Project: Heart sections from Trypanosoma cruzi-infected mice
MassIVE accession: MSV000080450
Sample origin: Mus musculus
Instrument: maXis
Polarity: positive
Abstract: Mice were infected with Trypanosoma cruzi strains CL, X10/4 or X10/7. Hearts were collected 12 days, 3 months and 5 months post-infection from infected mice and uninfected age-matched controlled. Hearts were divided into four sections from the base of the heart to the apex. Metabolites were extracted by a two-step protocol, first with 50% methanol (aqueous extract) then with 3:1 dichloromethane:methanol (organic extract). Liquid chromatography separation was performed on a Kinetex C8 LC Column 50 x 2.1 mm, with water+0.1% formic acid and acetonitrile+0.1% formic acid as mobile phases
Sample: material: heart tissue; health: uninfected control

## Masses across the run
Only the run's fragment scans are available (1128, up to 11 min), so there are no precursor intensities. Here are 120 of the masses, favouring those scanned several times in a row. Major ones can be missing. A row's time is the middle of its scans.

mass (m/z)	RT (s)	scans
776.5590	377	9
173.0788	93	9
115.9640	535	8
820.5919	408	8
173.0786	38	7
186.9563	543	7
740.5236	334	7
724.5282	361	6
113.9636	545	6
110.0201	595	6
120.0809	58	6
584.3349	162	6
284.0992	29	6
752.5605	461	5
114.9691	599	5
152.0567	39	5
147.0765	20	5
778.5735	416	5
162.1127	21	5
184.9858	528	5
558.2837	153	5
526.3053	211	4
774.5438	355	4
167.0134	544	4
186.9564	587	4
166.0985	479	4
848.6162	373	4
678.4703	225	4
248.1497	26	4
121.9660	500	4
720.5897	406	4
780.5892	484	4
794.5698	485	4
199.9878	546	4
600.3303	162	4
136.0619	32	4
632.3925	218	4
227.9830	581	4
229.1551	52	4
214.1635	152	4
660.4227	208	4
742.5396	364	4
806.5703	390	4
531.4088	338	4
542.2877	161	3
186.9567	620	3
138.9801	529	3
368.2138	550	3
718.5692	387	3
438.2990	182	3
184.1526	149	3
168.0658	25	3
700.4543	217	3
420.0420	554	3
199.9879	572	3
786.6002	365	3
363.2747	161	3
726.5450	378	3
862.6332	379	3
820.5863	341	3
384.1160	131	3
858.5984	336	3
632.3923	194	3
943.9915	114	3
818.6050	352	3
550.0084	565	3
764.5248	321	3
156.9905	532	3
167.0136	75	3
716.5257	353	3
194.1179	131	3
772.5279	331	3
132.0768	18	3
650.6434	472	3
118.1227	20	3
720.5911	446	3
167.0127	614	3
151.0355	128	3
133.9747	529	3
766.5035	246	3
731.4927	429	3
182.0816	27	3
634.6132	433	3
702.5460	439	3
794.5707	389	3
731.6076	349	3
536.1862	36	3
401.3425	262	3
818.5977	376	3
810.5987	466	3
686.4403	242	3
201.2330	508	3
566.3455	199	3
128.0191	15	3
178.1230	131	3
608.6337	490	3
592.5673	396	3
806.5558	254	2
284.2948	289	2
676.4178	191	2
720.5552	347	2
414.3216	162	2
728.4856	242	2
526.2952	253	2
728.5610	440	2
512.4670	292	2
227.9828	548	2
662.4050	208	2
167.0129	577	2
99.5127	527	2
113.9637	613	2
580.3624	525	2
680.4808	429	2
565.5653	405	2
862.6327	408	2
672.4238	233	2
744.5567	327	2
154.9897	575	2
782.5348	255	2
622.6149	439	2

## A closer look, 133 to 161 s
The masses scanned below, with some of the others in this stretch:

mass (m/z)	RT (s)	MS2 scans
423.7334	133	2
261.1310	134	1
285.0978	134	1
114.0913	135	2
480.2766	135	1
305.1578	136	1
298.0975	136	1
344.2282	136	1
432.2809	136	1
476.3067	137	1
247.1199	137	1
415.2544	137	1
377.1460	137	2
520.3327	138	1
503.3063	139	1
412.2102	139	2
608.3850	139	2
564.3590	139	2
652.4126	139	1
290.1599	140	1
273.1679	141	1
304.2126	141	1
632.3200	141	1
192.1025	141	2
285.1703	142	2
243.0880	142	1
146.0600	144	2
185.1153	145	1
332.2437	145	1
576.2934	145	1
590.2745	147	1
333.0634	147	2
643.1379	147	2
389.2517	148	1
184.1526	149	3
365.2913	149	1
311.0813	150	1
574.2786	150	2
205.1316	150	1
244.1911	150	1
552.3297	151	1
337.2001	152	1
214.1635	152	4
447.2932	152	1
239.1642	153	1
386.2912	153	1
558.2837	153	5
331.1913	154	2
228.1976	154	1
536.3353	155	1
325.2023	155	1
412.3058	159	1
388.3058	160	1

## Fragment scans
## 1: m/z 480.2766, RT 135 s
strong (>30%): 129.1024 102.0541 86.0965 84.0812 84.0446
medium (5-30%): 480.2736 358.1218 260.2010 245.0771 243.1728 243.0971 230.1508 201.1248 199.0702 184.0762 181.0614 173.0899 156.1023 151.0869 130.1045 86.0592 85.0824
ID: Low-mass fragments fit 156.1023 C8H14NO2+, 151.0869 C8H11N2O+, 129.1024 C6H13N2O+, 102.0541 C4H8NO2+, 86.0965 C5H12N+, 86.0592 C4H8NO+, 84.0812 C5H10N+, 84.0446 C4H6NO+. Often a marker: 84.0812 (lysine or pipecolate immonium), 84.0446 (glutamate or glutamine fragment); isomers are possible.

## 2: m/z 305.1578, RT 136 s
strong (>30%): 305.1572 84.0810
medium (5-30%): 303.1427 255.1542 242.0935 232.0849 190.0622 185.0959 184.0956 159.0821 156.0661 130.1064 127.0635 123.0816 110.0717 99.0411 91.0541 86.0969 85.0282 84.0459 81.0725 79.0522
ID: Low-mass fragments fit 156.0661 C7H10NO3+, 91.0541 C7H7+, 86.0969 C5H12N+, 85.0282 C4H5O2+, 84.0810 C5H10N+. Often a marker: 91.0541 (benzyl or tropylium), 84.0810 (lysine or pipecolate immonium); isomers are possible.

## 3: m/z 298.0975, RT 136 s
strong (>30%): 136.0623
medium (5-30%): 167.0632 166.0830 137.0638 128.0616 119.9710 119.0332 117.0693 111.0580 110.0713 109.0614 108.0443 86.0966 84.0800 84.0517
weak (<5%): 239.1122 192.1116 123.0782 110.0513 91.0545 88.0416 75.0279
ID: [M+H]+ of C11H15N5O3S; a weak lead is 5'-methylthioadenosine, CSCC1OC(n2cnc3c(N)ncnc32)C(O)C1O or something close to it.
Peaks:
- 84.0800 C5H10N+
- 86.0966 C5H12N+
- 91.0545 C7H7+
- 108.0443 C6H6NO+ (C5H10N4O2S lost)
- 109.0614 C2H9N2O3+ (C9H7N3S lost)
- 110.0713 C5H8N3+ (C6H8N2O3S lost)
- 136.0623 C5H6N5+ (C6H10O3S lost)
- 167.0632 C8H11N2S+ (C3H5N3O3 lost)

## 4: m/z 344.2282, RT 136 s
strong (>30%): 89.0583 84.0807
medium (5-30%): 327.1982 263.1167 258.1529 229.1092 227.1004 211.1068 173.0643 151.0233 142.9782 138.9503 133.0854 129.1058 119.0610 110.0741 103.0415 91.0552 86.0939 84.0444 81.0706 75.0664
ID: Tentative composition C14H34NO8+. This spectrum alone may not be enough to confirm it.

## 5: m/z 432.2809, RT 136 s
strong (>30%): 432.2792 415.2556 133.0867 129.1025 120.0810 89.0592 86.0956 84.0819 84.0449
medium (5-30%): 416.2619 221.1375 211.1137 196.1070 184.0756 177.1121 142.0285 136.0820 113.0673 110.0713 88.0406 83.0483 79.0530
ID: Low-mass fragments fit 129.1025 C6H13N2O+, 120.0810 C8H10N+, 110.0713 C5H8N3+, 89.0592 C4H9O2+, 86.0956 C5H12N+, 84.0449 C4H6NO+. Often a marker: 120.0810 (phenylalanine immonium), 89.0592 (polyethylene glycol unit), 84.0449 (glutamate or glutamine fragment); isomers are possible.

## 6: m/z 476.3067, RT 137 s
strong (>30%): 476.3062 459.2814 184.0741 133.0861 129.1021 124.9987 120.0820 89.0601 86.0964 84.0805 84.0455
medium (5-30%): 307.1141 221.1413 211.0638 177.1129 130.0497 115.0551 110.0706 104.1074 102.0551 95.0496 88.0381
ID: Low-mass fragments fit 133.0861 C6H13O3+, 130.0497 C5H8NO3+, 129.1021 C6H13N2O+, 110.0706 C5H8N3+, 104.1074 C5H14NO+, 102.0551 C4H8NO2+, 95.0496 C6H7O+, 89.0601 C4H9O2+, 86.0964 C5H12N+, 84.0805 C5H10N+. Often a marker: 133.0861 (polyethylene glycol unit), 110.0706 (histidine immonium), 104.1074 (choline); isomers are possible.

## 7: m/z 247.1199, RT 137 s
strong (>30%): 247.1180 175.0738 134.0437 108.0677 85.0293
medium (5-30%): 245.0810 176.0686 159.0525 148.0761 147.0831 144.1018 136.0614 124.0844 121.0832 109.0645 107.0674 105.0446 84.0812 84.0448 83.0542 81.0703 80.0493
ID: Low-mass fragments fit 144.1018 C7H14NO2+, 105.0446 C6H5N2+, 84.0812 C5H10N+, 84.0448 C4H6NO+, 81.0703 C6H9+, 80.0493 C5H6N+. Often a marker: 84.0812 (lysine or pipecolate immonium), 84.0448 (glutamate or glutamine fragment); isomers are possible.

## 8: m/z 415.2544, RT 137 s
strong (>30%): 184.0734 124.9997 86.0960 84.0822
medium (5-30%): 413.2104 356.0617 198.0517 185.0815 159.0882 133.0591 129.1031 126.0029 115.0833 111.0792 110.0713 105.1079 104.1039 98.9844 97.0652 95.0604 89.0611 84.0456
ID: Low-mass fragments fit 110.0713 C5H8N3+, 97.0652 C6H9O+, 95.0604 C5H7N2+, 86.0960 C5H12N+. Often a marker: 110.0713 (histidine immonium); isomers are possible.

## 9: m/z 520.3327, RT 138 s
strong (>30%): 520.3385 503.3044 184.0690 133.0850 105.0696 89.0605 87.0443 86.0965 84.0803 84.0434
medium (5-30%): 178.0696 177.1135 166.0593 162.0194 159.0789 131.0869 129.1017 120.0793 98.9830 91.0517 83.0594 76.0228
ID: Precursor loses NH3 to 503.3044. Low-mass fragments fit 105.0696 C8H9+, 89.0605 C4H9O2+, 87.0443 C4H7O2+, 86.0965 C5H12N+, 84.0803 C5H10N+. Often a marker: 89.0605 (polyethylene glycol unit), 86.0965 (leucine or isoleucine immonium), 84.0803 (lysine or pipecolate immonium); isomers are possible.

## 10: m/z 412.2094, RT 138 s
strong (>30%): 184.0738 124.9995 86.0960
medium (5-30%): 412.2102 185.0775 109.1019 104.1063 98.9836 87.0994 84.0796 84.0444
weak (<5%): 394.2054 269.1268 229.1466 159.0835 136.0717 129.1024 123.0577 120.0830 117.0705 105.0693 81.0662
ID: Tentatively the lipid LPC 9:1;O (C17H34NO8P, [M+H]+).
Peaks:
- 84.0444 C4H6NO+
- 86.0960 C5H12N+
- 98.9836 H4O4P+
- 104.1063 C5H14NO+
- 105.0693 C8H9+
- 109.1019 C8H13+
- 412.2102 C17H35NO8P+ (precursor)

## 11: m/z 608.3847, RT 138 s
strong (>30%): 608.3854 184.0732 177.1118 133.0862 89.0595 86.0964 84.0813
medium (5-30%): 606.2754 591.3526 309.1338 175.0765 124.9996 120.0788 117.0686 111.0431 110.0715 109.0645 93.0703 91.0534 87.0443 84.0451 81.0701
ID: Low-mass fragments fit 133.0862 C6H13O3+, 93.0703 C7H9+, 91.0534 C7H7+, 89.0595 C4H9O2+, 87.0443 C4H7O2+, 86.0964 C5H12N+, 84.0813 C5H10N+, 84.0451 C4H6NO+, 81.0701 C6H9+. Often a marker: 133.0862 (polyethylene glycol unit), 91.0534 (benzyl or tropylium), 89.0595 (polyethylene glycol unit); isomers are possible.

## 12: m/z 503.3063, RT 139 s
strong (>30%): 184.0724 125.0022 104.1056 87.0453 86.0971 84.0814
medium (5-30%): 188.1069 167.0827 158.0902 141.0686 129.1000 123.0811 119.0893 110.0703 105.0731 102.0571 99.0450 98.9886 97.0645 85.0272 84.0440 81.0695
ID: Low-mass fragments fit 123.0811 C8H11O+, 86.0971 C5H12N+, 84.0814 C5H10N+, 84.0440 C4H6NO+, 81.0695 C6H9+. Often a marker: 84.0814 (lysine or pipecolate immonium), 84.0440 (glutamate or glutamine fragment); isomers are possible.

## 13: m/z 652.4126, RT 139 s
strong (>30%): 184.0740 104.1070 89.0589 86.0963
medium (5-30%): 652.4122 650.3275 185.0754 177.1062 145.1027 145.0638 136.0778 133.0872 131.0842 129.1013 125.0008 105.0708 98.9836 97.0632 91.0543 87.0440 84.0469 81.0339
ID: Low-mass fragments fit 104.1070 C5H14NO+, 91.0543 C7H7+, 89.0589 C4H9O2+, 87.0440 C4H7O2+, 86.0963 C5H12N+, 81.0339 C5H5O+. Often a marker: 104.1070 (choline), 89.0589 (polyethylene glycol unit); isomers are possible.

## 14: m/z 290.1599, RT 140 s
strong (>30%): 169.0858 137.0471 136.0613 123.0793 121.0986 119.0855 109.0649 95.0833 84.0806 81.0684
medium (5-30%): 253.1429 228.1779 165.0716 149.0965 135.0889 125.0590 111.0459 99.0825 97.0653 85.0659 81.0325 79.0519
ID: Tentative composition C13H24NO6+.

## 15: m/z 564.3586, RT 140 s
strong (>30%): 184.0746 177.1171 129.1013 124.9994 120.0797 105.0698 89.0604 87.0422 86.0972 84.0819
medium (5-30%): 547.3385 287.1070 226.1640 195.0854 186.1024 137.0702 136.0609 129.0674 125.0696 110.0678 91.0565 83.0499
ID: Low-mass fragments fit 105.0698 C8H9+, 89.0604 C4H9O2+, 86.0972 C5H12N+, 83.0499 C5H7O+. Often a marker: 89.0604 (polyethylene glycol unit); isomers are possible.

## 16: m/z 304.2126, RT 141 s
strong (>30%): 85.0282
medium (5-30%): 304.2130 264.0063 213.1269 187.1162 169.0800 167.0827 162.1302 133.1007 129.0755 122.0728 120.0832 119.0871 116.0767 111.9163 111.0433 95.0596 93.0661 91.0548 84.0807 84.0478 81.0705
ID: Tentative composition C15H30NO5+.
Peaks:
- 81.0705 C6H9+
- 84.0807 C5H10N+
- 85.0282 C4H5O2+
- 91.0548 C7H7+
- 111.0433 C6H7O2+
- 133.1007 C10H13+
- 304.2130 C15H30NO5+ (precursor)

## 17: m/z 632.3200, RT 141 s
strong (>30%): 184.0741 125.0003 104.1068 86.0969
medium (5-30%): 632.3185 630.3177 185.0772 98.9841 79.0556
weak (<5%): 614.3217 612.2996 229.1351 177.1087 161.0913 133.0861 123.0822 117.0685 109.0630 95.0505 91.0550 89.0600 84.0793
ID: Low-mass fragments fit 104.1068 C5H14NO+, 86.0969 C5H12N+. Often a marker: 104.1068 (choline); isomers are possible.

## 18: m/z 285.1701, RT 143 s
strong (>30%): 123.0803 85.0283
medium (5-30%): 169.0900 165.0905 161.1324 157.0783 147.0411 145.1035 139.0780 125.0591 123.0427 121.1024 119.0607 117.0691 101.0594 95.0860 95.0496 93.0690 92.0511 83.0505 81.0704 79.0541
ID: Composition C15H25O5+; not identified further.
Peaks:
- 79.0541 C6H7+
- 81.0704 C6H9+
- 85.0283 C4H5O2+
- 93.0690 C7H9+ (C8H16O5 lost)
- 95.0496 C6H7O+ (C9H18O4 lost)
- 95.0860 C7H11+ (C8H14O5 lost)
- 101.0594 C5H9O2+ (C10H16O3 lost)
- 117.0691 C9H9+
- 123.0803 C8H11O+ (C7H14O4 lost)
- 125.0591 C7H9O2+ (C8H16O3 lost)
- 161.1324 C12H17+ (C3H8O5 lost)
- 165.0905 C10H13O2+ (C5H12O3 lost)

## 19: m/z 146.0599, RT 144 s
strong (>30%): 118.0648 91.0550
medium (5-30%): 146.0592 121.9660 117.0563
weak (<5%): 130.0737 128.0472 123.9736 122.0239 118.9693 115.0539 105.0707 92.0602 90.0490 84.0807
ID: Composition C9H8NO+; not identified further. A better scan would help confirm this.
Peaks:
- 91.0550 C7H7+ (C2HNO lost)
- 117.0563 C8H7N+•
- 118.0648 C8H8N+ (CO lost)
- 146.0592 C9H8NO+ (precursor)

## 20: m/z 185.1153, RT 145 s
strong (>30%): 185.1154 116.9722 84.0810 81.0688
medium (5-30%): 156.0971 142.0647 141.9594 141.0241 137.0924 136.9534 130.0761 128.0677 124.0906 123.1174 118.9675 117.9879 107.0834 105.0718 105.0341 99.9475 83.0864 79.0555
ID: Not annotated.

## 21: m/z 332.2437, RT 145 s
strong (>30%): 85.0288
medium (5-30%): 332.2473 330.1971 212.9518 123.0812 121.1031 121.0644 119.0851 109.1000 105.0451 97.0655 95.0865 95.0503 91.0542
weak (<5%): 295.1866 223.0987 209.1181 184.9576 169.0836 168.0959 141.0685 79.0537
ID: Tentative composition C17H34NO5+.
Peaks:
- 79.0537 C6H7+
- 85.0288 C4H5O2+
- 91.0542 C7H7+
- 95.0865 C7H11+
- 97.0655 C6H9O+
- 119.0851 C9H11+
- 121.0644 C8H9O+
- 123.0812 C8H11O+

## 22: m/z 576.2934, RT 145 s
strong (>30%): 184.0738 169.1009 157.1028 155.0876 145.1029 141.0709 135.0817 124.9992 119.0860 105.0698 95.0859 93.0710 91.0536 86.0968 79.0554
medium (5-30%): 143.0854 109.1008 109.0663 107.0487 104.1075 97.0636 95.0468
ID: Tentative composition C27H47NO10P+.
Peaks:
- 86.0968 C5H12N+
- 91.0536 C7H7+
- 95.0859 C7H11+
- 104.1075 C5H14NO+
- 105.0698 C8H9+
- 107.0487 C7H7O+
- 109.1008 C8H13+
- 119.0860 C9H11+
- 143.0854 C11H11+
- 169.1009 C13H13+

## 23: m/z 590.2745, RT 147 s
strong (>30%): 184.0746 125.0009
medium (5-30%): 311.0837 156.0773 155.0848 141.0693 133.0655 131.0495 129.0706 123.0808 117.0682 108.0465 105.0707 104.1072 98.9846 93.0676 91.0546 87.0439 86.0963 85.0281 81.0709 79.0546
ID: Low-mass fragments fit 155.0848 C12H11+, 141.0693 C11H9+, 129.0706 C10H9+, 123.0808 C8H11O+, 105.0707 C8H9+, 104.1072 C5H14NO+, 91.0546 C7H7+, 87.0439 C4H7O2+, 86.0963 C5H12N+, 85.0281 C4H5O2+, 79.0546 C6H7+. Often a marker: 104.1072 (choline); isomers are possible.

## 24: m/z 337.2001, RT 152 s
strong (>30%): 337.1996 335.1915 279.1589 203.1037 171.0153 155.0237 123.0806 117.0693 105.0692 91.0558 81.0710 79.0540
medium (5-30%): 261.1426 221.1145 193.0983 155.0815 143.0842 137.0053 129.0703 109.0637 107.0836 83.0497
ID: Low-mass fragments fit 129.0703 C10H9+, 123.0806 C8H11O+, 117.0693 C9H9+, 105.0692 C8H9+, 83.0497 C5H7O+, 79.0540 C6H7+.

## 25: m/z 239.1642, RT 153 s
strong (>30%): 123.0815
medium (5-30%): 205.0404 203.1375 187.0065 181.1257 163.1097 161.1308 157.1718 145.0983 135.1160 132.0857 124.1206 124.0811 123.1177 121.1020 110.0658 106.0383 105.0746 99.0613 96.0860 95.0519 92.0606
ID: Tentative composition C14H23O3+. A better scan would help confirm this.

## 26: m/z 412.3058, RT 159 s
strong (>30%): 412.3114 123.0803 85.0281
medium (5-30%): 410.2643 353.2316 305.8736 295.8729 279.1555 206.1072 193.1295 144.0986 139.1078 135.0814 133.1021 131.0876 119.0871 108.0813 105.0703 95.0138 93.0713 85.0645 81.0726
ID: Composition C23H42NO5+; not identified further.
Peaks:
- 85.0281 C4H5O2+
- 85.0645 C5H9O+
- 105.0703 C8H9+
- 108.0813 C7H10N+
- 123.0803 C8H11O+
- 133.1021 C10H13+
- 135.0814 C9H11O+
- 353.2316 C20H33O5+ (C3H9N lost)

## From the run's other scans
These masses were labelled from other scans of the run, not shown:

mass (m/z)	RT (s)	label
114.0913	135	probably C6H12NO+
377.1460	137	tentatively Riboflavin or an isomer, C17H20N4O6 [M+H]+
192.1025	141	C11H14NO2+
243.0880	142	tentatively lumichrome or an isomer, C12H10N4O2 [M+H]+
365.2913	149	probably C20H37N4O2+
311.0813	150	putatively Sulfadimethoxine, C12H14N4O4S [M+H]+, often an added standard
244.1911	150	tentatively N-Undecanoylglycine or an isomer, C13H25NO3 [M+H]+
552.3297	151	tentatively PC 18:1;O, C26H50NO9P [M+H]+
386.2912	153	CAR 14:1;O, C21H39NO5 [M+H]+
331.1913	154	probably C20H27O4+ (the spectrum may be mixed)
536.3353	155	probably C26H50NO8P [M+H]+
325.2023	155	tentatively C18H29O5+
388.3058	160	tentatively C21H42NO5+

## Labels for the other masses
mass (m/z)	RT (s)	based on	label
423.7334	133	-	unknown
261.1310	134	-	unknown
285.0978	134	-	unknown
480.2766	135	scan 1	unknown
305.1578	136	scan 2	unknown
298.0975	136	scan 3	tentatively 5'-methylthioadenosine or an isomer, C11H15N5O3S [M+H]+
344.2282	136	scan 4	tentatively C14H34NO8+
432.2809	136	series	likely a PEG-type polymer or detergent, in a series 44.026 Da apart in neutral mass
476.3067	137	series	likely a PEG-type polymer or detergent, in a series 44.026 Da apart in neutral mass
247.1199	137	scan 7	unknown
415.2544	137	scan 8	unknown
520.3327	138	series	likely a PEG-type polymer or detergent, in a series 44.026 Da apart in neutral mass
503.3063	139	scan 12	unknown
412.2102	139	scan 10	tentatively LPC 9:1;O, C17H34NO8P [M+H]+
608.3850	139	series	likely a PEG-type polymer or detergent, in a series 44.026 Da apart in neutral mass
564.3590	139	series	likely a PEG-type polymer or detergent, in a series 44.026 Da apart in neutral mass
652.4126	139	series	likely a PEG-type polymer or detergent, in a series 44.026 Da apart in neutral mass
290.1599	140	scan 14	tentatively C13H24NO6+
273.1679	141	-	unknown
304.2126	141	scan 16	tentatively C15H30NO5+
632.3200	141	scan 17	unknown
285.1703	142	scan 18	C15H25O5+
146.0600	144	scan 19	probably C9H8NO+
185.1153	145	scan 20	unknown
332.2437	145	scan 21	tentatively C17H34NO5+
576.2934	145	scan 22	tentatively C27H47NO10P+
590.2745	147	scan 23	unknown
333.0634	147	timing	probably [M+Na]+ of the molecule that gives 311.0813 (putatively Sulfadimethoxine), often an added standard
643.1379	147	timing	probably [2M+Na]+ of the molecule that gives 311.0813 (putatively Sulfadimethoxine), often an added standard
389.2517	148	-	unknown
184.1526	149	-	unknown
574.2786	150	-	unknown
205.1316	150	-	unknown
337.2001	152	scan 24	unknown
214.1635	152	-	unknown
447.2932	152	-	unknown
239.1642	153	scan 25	tentatively C14H23O3+
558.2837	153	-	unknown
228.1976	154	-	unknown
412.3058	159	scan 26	C23H42NO5+

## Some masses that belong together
- At 150 s, 3 masses probably come from one molecule, putatively Sulfadimethoxine (C12H14N4O4S), often an added standard: 311.0813 [M+H]+, 333.0634 [M+Na]+ and 643.1379 [2M+Na]+.